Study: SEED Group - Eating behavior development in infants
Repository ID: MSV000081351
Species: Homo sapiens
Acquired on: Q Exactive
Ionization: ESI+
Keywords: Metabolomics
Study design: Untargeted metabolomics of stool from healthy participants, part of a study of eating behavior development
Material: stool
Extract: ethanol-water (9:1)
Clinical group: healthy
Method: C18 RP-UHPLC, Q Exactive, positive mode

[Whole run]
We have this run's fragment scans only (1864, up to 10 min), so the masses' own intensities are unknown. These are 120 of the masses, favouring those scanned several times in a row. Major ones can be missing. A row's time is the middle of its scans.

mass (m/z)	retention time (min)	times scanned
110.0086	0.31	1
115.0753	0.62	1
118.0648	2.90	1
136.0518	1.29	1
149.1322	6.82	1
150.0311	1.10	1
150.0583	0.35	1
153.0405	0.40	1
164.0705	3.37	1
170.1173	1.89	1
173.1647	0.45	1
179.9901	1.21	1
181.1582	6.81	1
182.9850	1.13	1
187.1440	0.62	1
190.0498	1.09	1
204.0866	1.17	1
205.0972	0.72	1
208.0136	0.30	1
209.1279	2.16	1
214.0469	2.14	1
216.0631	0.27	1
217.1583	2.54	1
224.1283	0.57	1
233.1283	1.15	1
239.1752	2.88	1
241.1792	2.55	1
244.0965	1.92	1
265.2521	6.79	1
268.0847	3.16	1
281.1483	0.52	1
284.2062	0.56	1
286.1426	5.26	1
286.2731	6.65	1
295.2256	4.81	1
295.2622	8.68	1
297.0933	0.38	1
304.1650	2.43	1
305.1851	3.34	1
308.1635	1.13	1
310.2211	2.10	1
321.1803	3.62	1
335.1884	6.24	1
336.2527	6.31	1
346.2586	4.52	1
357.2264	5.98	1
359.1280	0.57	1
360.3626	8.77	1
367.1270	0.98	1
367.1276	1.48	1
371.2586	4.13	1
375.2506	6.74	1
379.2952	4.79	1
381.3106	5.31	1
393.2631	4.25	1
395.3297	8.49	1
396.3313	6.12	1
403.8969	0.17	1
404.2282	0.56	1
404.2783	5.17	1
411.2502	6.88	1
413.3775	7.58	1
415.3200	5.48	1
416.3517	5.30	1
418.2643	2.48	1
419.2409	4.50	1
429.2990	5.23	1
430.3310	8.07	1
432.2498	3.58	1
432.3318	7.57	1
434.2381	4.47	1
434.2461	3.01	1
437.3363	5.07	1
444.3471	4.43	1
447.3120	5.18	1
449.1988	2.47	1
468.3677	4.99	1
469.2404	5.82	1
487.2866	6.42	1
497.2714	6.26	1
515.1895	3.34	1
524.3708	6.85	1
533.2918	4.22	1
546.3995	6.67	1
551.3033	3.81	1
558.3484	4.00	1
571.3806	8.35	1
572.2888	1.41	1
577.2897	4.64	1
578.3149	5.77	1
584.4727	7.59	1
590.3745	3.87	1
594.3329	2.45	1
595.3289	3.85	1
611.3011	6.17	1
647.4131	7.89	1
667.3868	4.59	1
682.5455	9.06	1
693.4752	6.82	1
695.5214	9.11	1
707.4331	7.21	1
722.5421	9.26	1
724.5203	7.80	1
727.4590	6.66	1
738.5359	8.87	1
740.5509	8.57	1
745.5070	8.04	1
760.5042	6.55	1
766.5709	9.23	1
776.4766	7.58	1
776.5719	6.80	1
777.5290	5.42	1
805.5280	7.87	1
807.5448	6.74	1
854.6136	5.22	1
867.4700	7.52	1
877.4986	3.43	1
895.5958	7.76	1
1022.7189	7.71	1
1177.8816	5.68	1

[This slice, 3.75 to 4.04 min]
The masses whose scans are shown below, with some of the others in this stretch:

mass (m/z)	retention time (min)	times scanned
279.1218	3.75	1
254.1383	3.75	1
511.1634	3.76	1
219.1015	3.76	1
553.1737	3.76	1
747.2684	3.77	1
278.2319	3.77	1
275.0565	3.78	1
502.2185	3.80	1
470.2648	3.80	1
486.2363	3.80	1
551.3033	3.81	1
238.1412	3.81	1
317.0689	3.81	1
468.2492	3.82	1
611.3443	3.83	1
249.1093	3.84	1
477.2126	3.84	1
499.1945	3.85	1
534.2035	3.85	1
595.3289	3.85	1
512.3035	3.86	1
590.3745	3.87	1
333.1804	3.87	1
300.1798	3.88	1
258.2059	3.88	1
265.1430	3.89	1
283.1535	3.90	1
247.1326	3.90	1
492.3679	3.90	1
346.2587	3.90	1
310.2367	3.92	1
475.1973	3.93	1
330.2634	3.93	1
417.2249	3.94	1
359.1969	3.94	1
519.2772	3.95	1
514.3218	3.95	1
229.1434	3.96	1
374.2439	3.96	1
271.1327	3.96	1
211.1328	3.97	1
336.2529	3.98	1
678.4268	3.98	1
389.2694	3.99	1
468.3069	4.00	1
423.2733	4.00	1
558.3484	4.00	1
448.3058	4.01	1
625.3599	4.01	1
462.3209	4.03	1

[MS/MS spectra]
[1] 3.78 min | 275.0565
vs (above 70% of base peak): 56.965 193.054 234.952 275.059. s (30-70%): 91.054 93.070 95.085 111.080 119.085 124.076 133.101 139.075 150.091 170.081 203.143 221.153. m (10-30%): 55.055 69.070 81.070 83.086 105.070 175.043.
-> Fragments with one fitting formula: 133.101 C10H13+, 119.085 C9H11+, 105.070 C8H9+, 95.085 C7H11+, 93.070 C7H9+, 91.054 C7H7+, 81.070 C6H9+, 69.070 C5H9+, 55.055 C4H7+. Often a marker: 91.054 (benzyl or tropylium); isomers are possible.

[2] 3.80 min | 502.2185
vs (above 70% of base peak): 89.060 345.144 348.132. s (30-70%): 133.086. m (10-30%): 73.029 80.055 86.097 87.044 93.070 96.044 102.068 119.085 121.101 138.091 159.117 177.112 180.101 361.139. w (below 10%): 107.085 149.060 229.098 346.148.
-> Fragments with one fitting formula: 159.117 C12H15+, 133.086 C6H13O3+, 121.101 C9H13+, 119.085 C9H11+, 107.085 C8H11+, 96.044 C5H6NO+, 93.070 C7H9+, 89.060 C4H9O2+, 87.044 C4H7O2+, 86.097 C5H12N+, 73.029 C3H5O2+. Often a marker: 133.086 (polyethylene glycol unit), 89.060 (polyethylene glycol unit); isomers are possible. Ranked ion formulas (unconfirmed): C23H37NO9P+, score 0.18.

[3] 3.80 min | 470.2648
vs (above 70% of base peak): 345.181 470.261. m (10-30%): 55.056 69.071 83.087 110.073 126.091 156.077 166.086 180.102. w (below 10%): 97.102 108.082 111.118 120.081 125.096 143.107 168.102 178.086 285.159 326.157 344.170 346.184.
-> Fragments with one fitting formula: 143.107 C8H15O2+, 126.091 C7H12NO+, 125.096 C8H13O+, 120.081 C8H10N+. Ranked ion formulas (unconfirmed): C26H36N3O5+, score 0.12.

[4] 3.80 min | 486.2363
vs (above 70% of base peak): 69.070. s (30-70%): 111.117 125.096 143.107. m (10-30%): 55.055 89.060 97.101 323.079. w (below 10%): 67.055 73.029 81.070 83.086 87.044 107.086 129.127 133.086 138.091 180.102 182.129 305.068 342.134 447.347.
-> Best ion formula, uncertain: C20H40NO10S+. This ion alone may not settle the call. (p = 0.69).
Assigned peaks: 55.055 = C4H7+ | 69.070 = C5H9+ | 73.029 = C3H5O2+ | 83.086 = C6H11+ | 87.044 = C4H7O2+ | 89.060 = C4H9O2+ | 97.101 = C7H13+ | 107.086 = C8H11+ | 111.117 = C8H15+ | 125.096 = C8H13O+ | 129.127 = C8H17O+ | 133.086 = C6H13O3+ | 143.107 = C8H15O2+ | 180.102 = C10H14NO2+

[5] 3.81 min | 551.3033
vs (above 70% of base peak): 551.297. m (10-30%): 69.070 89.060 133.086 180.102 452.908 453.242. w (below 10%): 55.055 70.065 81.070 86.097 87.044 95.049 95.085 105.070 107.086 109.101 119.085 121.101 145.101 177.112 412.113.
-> Fragments with one fitting formula: 145.101 C11H13+, 133.086 C6H13O3+, 121.101 C9H13+, 119.085 C9H11+, 109.101 C8H13+, 107.086 C8H11+, 105.070 C8H9+, 95.085 C7H11+, 89.060 C4H9O2+, 87.044 C4H7O2+, 86.097 C5H12N+, 81.070 C6H9+, 70.065 C4H8N+, 69.070 C5H9+, 55.055 C4H7+. Often a marker: 133.086 (polyethylene glycol unit), 89.060 (polyethylene glycol unit), 86.097 (leucine or isoleucine immonium); isomers are possible.

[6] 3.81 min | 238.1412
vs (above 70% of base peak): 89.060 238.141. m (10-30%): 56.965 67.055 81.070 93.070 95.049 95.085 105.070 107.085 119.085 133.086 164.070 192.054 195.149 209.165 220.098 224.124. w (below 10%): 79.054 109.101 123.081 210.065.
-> Ion C11H21NNaO3+, likely [M+Na]+ of C11H21NO3; structure open. This ion alone may not settle the call. (p = 0.80).
Assigned peaks: 67.055 = C5H7+ | 79.054 = C6H7+ | 81.070 = C6H9+ | 93.070 = C7H9+ | 95.049 = C6H7O+ | 95.085 = C7H11+ | 105.070 = C8H9+ | 107.085 = C8H11+ | 109.101 = C8H13+ | 119.085 = C9H11+ | 123.081 = C8H11O+ | 238.141 = C11H21NNaO3+ precursor

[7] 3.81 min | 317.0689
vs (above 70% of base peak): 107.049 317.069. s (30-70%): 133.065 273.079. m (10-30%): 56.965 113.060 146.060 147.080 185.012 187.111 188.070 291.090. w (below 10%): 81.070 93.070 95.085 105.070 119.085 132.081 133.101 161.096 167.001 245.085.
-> Losses from the precursor: CO2 to 273.079. Fragments with one fitting formula: 133.101 C10H13+, 132.081 C9H10N+, 119.085 C9H11+, 113.060 C6H9O2+, 105.070 C8H9+, 95.085 C7H11+, 93.070 C7H9+, 81.070 C6H9+. Ranked ion formulas (unconfirmed): C14H13N4O3S+, score 0.11.

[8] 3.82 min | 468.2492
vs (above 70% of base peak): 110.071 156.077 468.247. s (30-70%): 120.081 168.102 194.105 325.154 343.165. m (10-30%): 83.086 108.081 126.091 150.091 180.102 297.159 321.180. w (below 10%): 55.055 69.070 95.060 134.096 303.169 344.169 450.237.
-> Best ion formula, uncertain: C26H34N3O5+. (p = 0.77).
Assigned peaks: 55.055 = C4H7+ | 69.070 = C5H9+ | 83.086 = C6H11+ | 95.060 = C5H7N2+ | 108.081 = C7H10N+ | 110.071 = C5H8N3+ | 120.081 = C8H10N+ | 126.091 = C7H12NO+ | 134.096 = C9H12N+ | 150.091 = C9H12NO+ | 156.077 = C6H10N3O2+ | 168.102 = C9H14NO2+ | 180.102 = C10H14NO2+ | 194.105 = C10H14N2O2+• | 297.159 = C18H21N2O2+ | 303.169 = C17H23N2O3+ | 321.180 = C17H25N2O4+ | 325.154 = C19H21N2O3+ | 343.165 = C19H23N2O4+ | 450.237 = C26H32N3O4+ | 468.247 = C26H34N3O5+ precursor

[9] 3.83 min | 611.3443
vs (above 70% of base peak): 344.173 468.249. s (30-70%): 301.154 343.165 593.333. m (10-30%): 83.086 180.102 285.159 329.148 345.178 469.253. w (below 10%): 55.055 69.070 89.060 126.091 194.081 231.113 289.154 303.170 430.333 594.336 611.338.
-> Ion C33H47N4O7+, likely [M+H]+ of C33H46N4O7; structure open. (p = 0.97).
Assigned peaks: 55.055 = C4H7+ | 69.070 = C5H9+ | 83.086 = C6H11+ | 126.091 = C7H12NO+ | 180.102 = C10H14NO2+ | 194.081 = C10H12NO3+ | 231.113 = C13H15N2O2+ | 285.159 = C17H21N2O2+ | 289.154 = C16H21N2O3+ | 301.154 = C17H21N2O3+ | 303.170 = C17H23N2O3+ | 329.148 = C18H21N2O4+ | 343.165 = C19H23N2O4+ | 344.173 = C19H24N2O4+• | 430.333 = C27H44NO3+ | 468.249 = C26H34N3O5+ | 593.333 = C33H45N4O6+ | 611.338 = C33H47N4O7+ precursor

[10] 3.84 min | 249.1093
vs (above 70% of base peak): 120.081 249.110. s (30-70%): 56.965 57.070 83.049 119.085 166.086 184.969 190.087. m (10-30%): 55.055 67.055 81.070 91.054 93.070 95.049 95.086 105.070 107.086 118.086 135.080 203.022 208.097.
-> Fragments with one fitting formula: 135.080 C9H11O+, 120.081 C8H10N+, 119.085 C9H11+, 118.086 C5H12NO2+, 107.086 C8H11+, 105.070 C8H9+, 95.086 C7H11+, 95.049 C6H7O+, 93.070 C7H9+, 91.054 C7H7+, 83.049 C5H7O+, 81.070 C6H9+, 67.055 C5H7+, 57.070 C4H9+, 55.055 C4H7+. Often a marker: 120.081 (phenylalanine immonium), 91.054 (benzyl or tropylium); isomers are possible.

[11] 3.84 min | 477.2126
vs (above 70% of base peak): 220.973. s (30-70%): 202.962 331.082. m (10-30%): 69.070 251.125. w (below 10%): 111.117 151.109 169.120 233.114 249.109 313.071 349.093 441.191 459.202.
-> Ion C20H38NaO9S+, likely [M+Na]+ of C20H38O9S; structure open. (p = 0.86). Class: Fatty Acyls.
Assigned peaks: 69.070 = C5H9+ | 151.109 = C8H16NaO+ | 169.120 = C8H18NaO2+ | 202.962 = C4H4NaO6S+ | 220.973 = C4H6NaO7S+ | 251.125 = C12H20NaO4+ | 331.082 = C12H20NaO7S+ | 349.093 = C12H22NaO8S+ | 459.202 = C20H36NaO8S+

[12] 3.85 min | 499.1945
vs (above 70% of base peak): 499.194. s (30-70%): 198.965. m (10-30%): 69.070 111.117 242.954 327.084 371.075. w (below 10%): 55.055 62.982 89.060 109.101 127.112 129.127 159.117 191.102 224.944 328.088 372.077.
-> Elutes with scan 11, and the two masses fit one molecule, C20H38O9S, as [M+Na]+ there and [M+2Na-H]+ here. Without that clue: Fragments with one fitting formula: 111.117 C8H15+, 89.060 C4H9O2+, 69.070 C5H9+.

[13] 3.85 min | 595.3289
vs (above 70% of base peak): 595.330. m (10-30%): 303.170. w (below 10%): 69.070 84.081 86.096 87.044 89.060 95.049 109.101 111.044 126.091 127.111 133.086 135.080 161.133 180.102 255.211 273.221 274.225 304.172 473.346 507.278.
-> Fragments with one fitting formula: 161.133 C12H17+, 133.086 C6H13O3+, 109.101 C8H13+, 95.049 C6H7O+, 89.060 C4H9O2+, 87.044 C4H7O2+, 86.096 C5H12N+, 84.081 C5H10N+, 69.070 C5H9+. Often a marker: 133.086 (polyethylene glycol unit), 89.060 (polyethylene glycol unit), 86.096 (leucine or isoleucine immonium); isomers are possible.

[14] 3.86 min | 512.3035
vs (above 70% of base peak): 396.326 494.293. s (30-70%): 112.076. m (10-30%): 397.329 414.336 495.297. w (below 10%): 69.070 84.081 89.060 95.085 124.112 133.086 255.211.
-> Ion C27H46NO6S+, likely [M+H]+ of C27H45NO6S; structure open. (p = 0.79).
Assigned peaks: 69.070 = C5H9+ | 84.081 = C5H10N+ | 112.076 = C6H10NO+ | 124.112 = C8H14N+ | 255.211 = C19H27+ | 414.336 = C27H44NO2+ | 494.293 = C27H44NO5S+
Chance of each structure for C27H45NO6S [M+H]+: 0.15 CC1CNC2C(C)C3C(CC4C5CCC6CC(OS(=O)(=O)O)CCC6(C)C5CCC43C)OC2(O)C1 (in silico) | 0.85 something else

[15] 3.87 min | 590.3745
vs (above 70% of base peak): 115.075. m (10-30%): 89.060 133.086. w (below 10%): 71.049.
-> Ion C26H56NO13+, likely [M+NH4]+ of C26H52O13; structure open. (p = 0.95).
Assigned peaks: 89.060 = C4H9O2+ | 115.075 = C6H11O2+ | 133.086 = C6H13O3+
Chance of each structure for C26H52O13 [M+NH4]+: 0.34 CCCC(=O)OCCOCCOCCOCCOCCOCCOCCOCCOCCOCCOCCO | 0.09 C=COCCOCCOCCOCCOCCOCCOCCOCCOCCOCCOCCOCCO | 0.04 CC(C)C(=O)OCCOCCOCCOCCOCCOCCOCCOCCOCCOCCOCCO (in silico) | 0.53 something else

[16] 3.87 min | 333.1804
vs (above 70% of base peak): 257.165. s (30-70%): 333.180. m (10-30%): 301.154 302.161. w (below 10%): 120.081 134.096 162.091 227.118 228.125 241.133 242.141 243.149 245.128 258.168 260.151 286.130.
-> Ion C18H25N2O4+, likely [M+H]+ of C18H24N2O4; structure open. (p = 0.98).
Assigned peaks: 120.081 = C8H10N+ | 162.091 = C10H12NO+ | 243.149 = C15H19N2O+ | 245.128 = C14H17N2O2+ | 257.165 = C16H21N2O+ | 301.154 = C17H21N2O3+ | 302.161 = C17H22N2O3+• | 333.180 = C18H25N2O4+ precursor

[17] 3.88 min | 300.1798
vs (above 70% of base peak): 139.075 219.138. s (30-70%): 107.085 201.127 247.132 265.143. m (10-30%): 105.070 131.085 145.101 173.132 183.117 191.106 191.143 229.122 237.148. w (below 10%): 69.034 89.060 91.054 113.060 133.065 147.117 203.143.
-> Ion C15H26NO5+, likely [M+NH4]+ of C15H22O5; structure open. (p = 1.00).
Assigned peaks: 69.034 = C4H5O+ | 89.060 = C4H9O2+ | 91.054 = C7H7+ | 105.070 = C8H9+ | 107.085 = C8H11+ | 113.060 = C6H9O2+ | 131.085 = C10H11+ | 133.065 = C9H9O+ | 139.075 = C8H11O2+ | 145.101 = C11H13+ | 147.117 = C11H15+ | 173.132 = C13H17+ | 183.117 = C14H15+ | 191.106 = C12H15O2+ | 191.143 = C13H19O+ | 201.127 = C14H17O+ | 203.143 = C14H19O+ | 219.138 = C14H19O2+ | 229.122 = C15H17O2+ | 237.148 = C14H21O3+ | 247.132 = C15H19O3+ | 265.143 = C15H21O4+

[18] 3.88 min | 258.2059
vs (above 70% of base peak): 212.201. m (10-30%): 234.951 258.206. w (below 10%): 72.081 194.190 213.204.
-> Ion C14H28NO3+, likely [M+H]+ of C14H27NO3; structure open. (p = 0.93). Class: Carboxylic acids and derivatives.
Assigned peaks: 72.081 = C4H10N+ | 194.190 = C13H24N+ | 212.201 = C13H26NO+ | 258.206 = C14H28NO3+ precursor

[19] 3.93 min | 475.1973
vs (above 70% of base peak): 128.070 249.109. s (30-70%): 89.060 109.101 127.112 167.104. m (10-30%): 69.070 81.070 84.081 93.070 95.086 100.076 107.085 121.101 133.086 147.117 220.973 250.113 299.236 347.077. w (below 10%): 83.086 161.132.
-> Fragments with one fitting formula: 161.132 C12H17+, 147.117 C11H15+, 127.112 C8H15O+, 121.101 C9H13+, 109.101 C8H13+, 107.085 C8H11+, 95.086 C7H11+, 93.070 C7H9+, 89.060 C4H9O2+, 84.081 C5H10N+, 83.086 C6H11+, 81.070 C6H9+, 69.070 C5H9+. Often a marker: 89.060 (polyethylene glycol unit); isomers are possible.

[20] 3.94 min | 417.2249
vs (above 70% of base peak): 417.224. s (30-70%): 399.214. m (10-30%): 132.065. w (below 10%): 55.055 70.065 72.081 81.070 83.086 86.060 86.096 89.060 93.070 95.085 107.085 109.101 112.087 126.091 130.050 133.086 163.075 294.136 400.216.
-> Losses from the precursor: H2O to 399.214. Fragments with one fitting formula: 132.065 C5H10NO3+, 130.050 C5H8NO3+, 126.091 C7H12NO+, 112.087 C5H10N3+, 109.101 C8H13+, 107.085 C8H11+, 95.085 C7H11+, 93.070 C7H9+, 89.060 C4H9O2+, 86.096 C5H12N+, 86.060 C4H8NO+, 83.086 C6H11+, 81.070 C6H9+, 72.081 C4H10N+, 70.065 C4H8N+, 55.055 C4H7+. Often a marker: 89.060 (polyethylene glycol unit); isomers are possible. Ranked ion formulas (unconfirmed): C20H29N6O4+, score 0.09.

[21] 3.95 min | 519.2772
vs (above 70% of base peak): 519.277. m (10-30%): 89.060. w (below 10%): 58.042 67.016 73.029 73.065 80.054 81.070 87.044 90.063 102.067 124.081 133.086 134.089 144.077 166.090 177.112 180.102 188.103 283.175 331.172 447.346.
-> Ion C23H44NaO11+, likely [M+Na]+ of C23H44O11; structure open. This ion alone may not settle the call. (p = 0.82).
Assigned peaks: 67.016 = C2H4NaO+ | 73.029 = C3H5O2+ | 73.065 = C4H9O+ | 87.044 = C4H7O2+ | 89.060 = C4H9O2+ | 133.086 = C6H13O3+ | 177.112 = C8H17O4+ | 331.172 = C14H28NaO7+ | 519.277 = C23H44NaO11+ precursor

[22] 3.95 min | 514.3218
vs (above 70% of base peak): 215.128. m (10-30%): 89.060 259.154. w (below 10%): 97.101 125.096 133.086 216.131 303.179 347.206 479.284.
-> Appears at about the same time as scan 21, and the two masses fit one molecule, C23H44O11, as [M+Na]+ there and [M+NH4]+ here. The ion is then C23H48NO11+.
Assigned peaks: 89.060 = C4H9O2+ | 97.101 = C7H13+ | 125.096 = C8H13O+ | 133.086 = C6H13O3+ | 215.128 = C11H19O4+ | 259.154 = C13H23O5+ | 479.284 = C23H43O10+
Chance of each structure for C23H44O11 [M+NH4]+: 0.15 O=C(O)CCCCCCCC(=O)OCCOCCOCCOCCOCCOCCOCCO (in silico) | 0.07 O=C(CCCCCCCC(=O)OCCOCCOCCOCCO)OCCOCCOCCO (in silico) | 0.78 something else

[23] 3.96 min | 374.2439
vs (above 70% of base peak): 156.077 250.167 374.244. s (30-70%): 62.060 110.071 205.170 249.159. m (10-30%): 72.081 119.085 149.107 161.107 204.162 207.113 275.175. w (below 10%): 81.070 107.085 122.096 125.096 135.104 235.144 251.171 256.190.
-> Best ion formula, uncertain: C21H32N3O3+. This scan alone may not settle the call. (p = 0.67).
Assigned peaks: 62.060 = C2H8NO+ | 72.081 = C4H10N+ | 81.070 = C6H9+ | 107.085 = C8H11+ | 110.071 = C5H8N3+ | 119.085 = C9H11+ | 122.096 = C8H12N+ | 125.096 = C8H13O+ | 149.107 = C9H13N2+ | 156.077 = C6H10N3O2+ | 161.107 = C10H13N2+ | 204.162 = C13H20N2+• | 205.170 = C13H21N2+ | 207.113 = C11H15N2O2+ | 235.144 = C13H19N2O2+ | 249.159 = C14H21N2O2+ | 250.167 = C14H22N2O2+• | 256.190 = C14H26NO3+ | 275.175 = C16H23N2O2+ | 374.244 = C21H32N3O3+ precursor
Chance of each structure for C21H31N3O3 [M+H]+: 0.13 CC(C)(C)c1cc(CNC(Cc2cnc[nH]2)C(=O)O)cc(C(C)(C)C)c1O (in silico) | 0.87 something else

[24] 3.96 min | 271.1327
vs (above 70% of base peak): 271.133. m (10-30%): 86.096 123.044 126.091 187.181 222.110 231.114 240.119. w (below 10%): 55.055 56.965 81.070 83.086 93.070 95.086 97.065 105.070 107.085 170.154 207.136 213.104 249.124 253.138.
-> Fragments with one fitting formula: 126.091 C7H12NO+, 123.044 C7H7O2+, 107.085 C8H11+, 105.070 C8H9+, 95.086 C7H11+, 93.070 C7H9+, 86.096 C5H12N+, 83.086 C6H11+, 81.070 C6H9+, 55.055 C4H7+. Often a marker: 86.096 (leucine or isoleucine immonium); isomers are possible.

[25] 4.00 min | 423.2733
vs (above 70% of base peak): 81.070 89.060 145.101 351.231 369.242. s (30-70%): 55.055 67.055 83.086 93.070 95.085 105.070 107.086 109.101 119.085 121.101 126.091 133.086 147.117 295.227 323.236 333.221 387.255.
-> Losses from the precursor: 3 H2O to 369.242. Fragments with one fitting formula: 147.117 C11H15+, 145.101 C11H13+, 133.086 C6H13O3+, 126.091 C7H12NO+, 121.101 C9H13+, 119.085 C9H11+, 109.101 C8H13+, 107.086 C8H11+, 105.070 C8H9+, 95.085 C7H11+, 93.070 C7H9+, 89.060 C4H9O2+, 83.086 C6H11+, 81.070 C6H9+, 67.055 C5H7+, 55.055 C4H7+. Often a marker: 133.086 (polyethylene glycol unit), 89.060 (polyethylene glycol unit); isomers are possible.

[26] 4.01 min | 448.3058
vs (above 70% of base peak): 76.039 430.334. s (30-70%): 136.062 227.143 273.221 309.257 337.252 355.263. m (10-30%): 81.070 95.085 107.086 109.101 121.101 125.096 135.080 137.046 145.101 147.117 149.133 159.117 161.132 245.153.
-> Fragments with one fitting formula: 161.132 C12H17+, 159.117 C12H15+, 149.133 C11H17+, 147.117 C11H15+, 145.101 C11H13+, 137.046 C5H5N4O+, 136.062 C5H6N5+, 135.080 C9H11O+, 125.096 C8H13O+, 121.101 C9H13+, 109.101 C8H13+, 107.086 C8H11+, 95.085 C7H11+, 81.070 C6H9+, 76.039 C2H6NO2+. Often a marker: 136.062 (protonated adenine); isomers are possible.

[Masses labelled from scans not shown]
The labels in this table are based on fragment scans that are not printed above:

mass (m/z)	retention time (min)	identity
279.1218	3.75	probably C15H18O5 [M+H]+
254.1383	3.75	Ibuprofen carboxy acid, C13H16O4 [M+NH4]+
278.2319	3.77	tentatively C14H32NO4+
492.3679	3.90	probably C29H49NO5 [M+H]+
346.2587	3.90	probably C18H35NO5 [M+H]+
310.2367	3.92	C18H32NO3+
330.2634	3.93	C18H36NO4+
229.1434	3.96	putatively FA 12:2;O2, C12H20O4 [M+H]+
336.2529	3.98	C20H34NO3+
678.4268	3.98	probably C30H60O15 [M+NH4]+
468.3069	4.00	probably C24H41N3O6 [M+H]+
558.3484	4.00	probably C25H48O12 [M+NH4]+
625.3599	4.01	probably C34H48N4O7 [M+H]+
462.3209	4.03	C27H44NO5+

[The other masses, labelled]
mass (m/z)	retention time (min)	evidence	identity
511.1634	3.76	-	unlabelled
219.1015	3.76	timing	probably [M+H-H2O]+ of the molecule that gives 254.1383 (Ibuprofen carboxy acid)
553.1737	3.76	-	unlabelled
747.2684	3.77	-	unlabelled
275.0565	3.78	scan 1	unlabelled
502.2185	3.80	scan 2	unlabelled
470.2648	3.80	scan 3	unlabelled
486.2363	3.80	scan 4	tentatively C20H40NO10S+
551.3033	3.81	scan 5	unlabelled
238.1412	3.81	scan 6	probably C11H21NO3 [M+Na]+
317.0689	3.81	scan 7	unlabelled
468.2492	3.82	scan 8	tentatively C26H34N3O5+
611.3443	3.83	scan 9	probably C33H46N4O7 [M+H]+
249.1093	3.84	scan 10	unlabelled
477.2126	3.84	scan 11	probably C20H38O9S [M+Na]+
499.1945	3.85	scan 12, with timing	probably [M+2Na-H]+ of the molecule that gives 477.2126 (C20H38O9S)
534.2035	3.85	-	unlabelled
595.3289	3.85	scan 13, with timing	probably [M+Na]+ of the molecule that gives 590.3745 (C26H52O13)
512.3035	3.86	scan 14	probably C27H45NO6S [M+H]+
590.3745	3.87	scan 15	probably C26H52O13 [M+NH4]+
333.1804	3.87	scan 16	probably C18H24N2O4 [M+H]+
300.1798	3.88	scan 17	probably C15H22O5 [M+NH4]+
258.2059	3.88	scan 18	probably C14H27NO3 [M+H]+
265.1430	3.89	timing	probably [M+H-H2O]+ of the molecule that gives 300.1798 (C15H22O5)
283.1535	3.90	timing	probably [M+H]+ of the molecule that gives 300.1798 (C15H22O5)
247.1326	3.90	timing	probably [M+H-2H2O]+ of the molecule that gives 300.1798 (C15H22O5)
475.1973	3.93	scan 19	unlabelled
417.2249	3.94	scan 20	unlabelled
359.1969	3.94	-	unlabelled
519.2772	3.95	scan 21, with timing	probably [M+Na]+ of the molecule that gives 514.3218 (C23H44O11)
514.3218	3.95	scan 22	probably C23H44O11 [M+NH4]+
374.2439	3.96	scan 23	tentatively C21H32N3O3+
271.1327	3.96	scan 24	unlabelled
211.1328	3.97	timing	probably [M+H-H2O]+ of the molecule that gives 229.1434 (putatively FA 12:2;O2)
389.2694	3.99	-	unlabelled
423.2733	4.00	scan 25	unlabelled
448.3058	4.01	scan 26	unlabelled

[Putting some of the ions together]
- At 3.75 min, 2 masses probably come from one molecule, Ibuprofen carboxy acid (C13H16O4): 254.1383 [M+NH4]+ and 219.1015 [M+H-H2O]+.
- At 3.84 min, 2 masses probably come from one molecule, C20H38O9S: 477.2126 [M+Na]+ and 499.1945 [M+2Na-H]+.
- At 3.87 min, 2 masses probably come from one molecule, C26H52O13: 590.3745 [M+NH4]+ and 595.3289 [M+Na]+.
- At 3.88 min, 4 masses probably come from one molecule, C15H22O5: 300.1798 [M+NH4]+, 283.1535 [M+H]+, 265.1430 [M+H-H2O]+ and 247.1326 [M+H-2H2O]+.
- At 3.95 min, 2 masses probably come from one molecule, C23H44O11: 514.3218 [M+NH4]+ and 519.2772 [M+Na]+.
- At 3.96 min, 2 masses probably come from one molecule, putatively FA 12:2;O2 (C12H20O4): 229.1434 [M+H]+ and 211.1328 [M+H-H2O]+.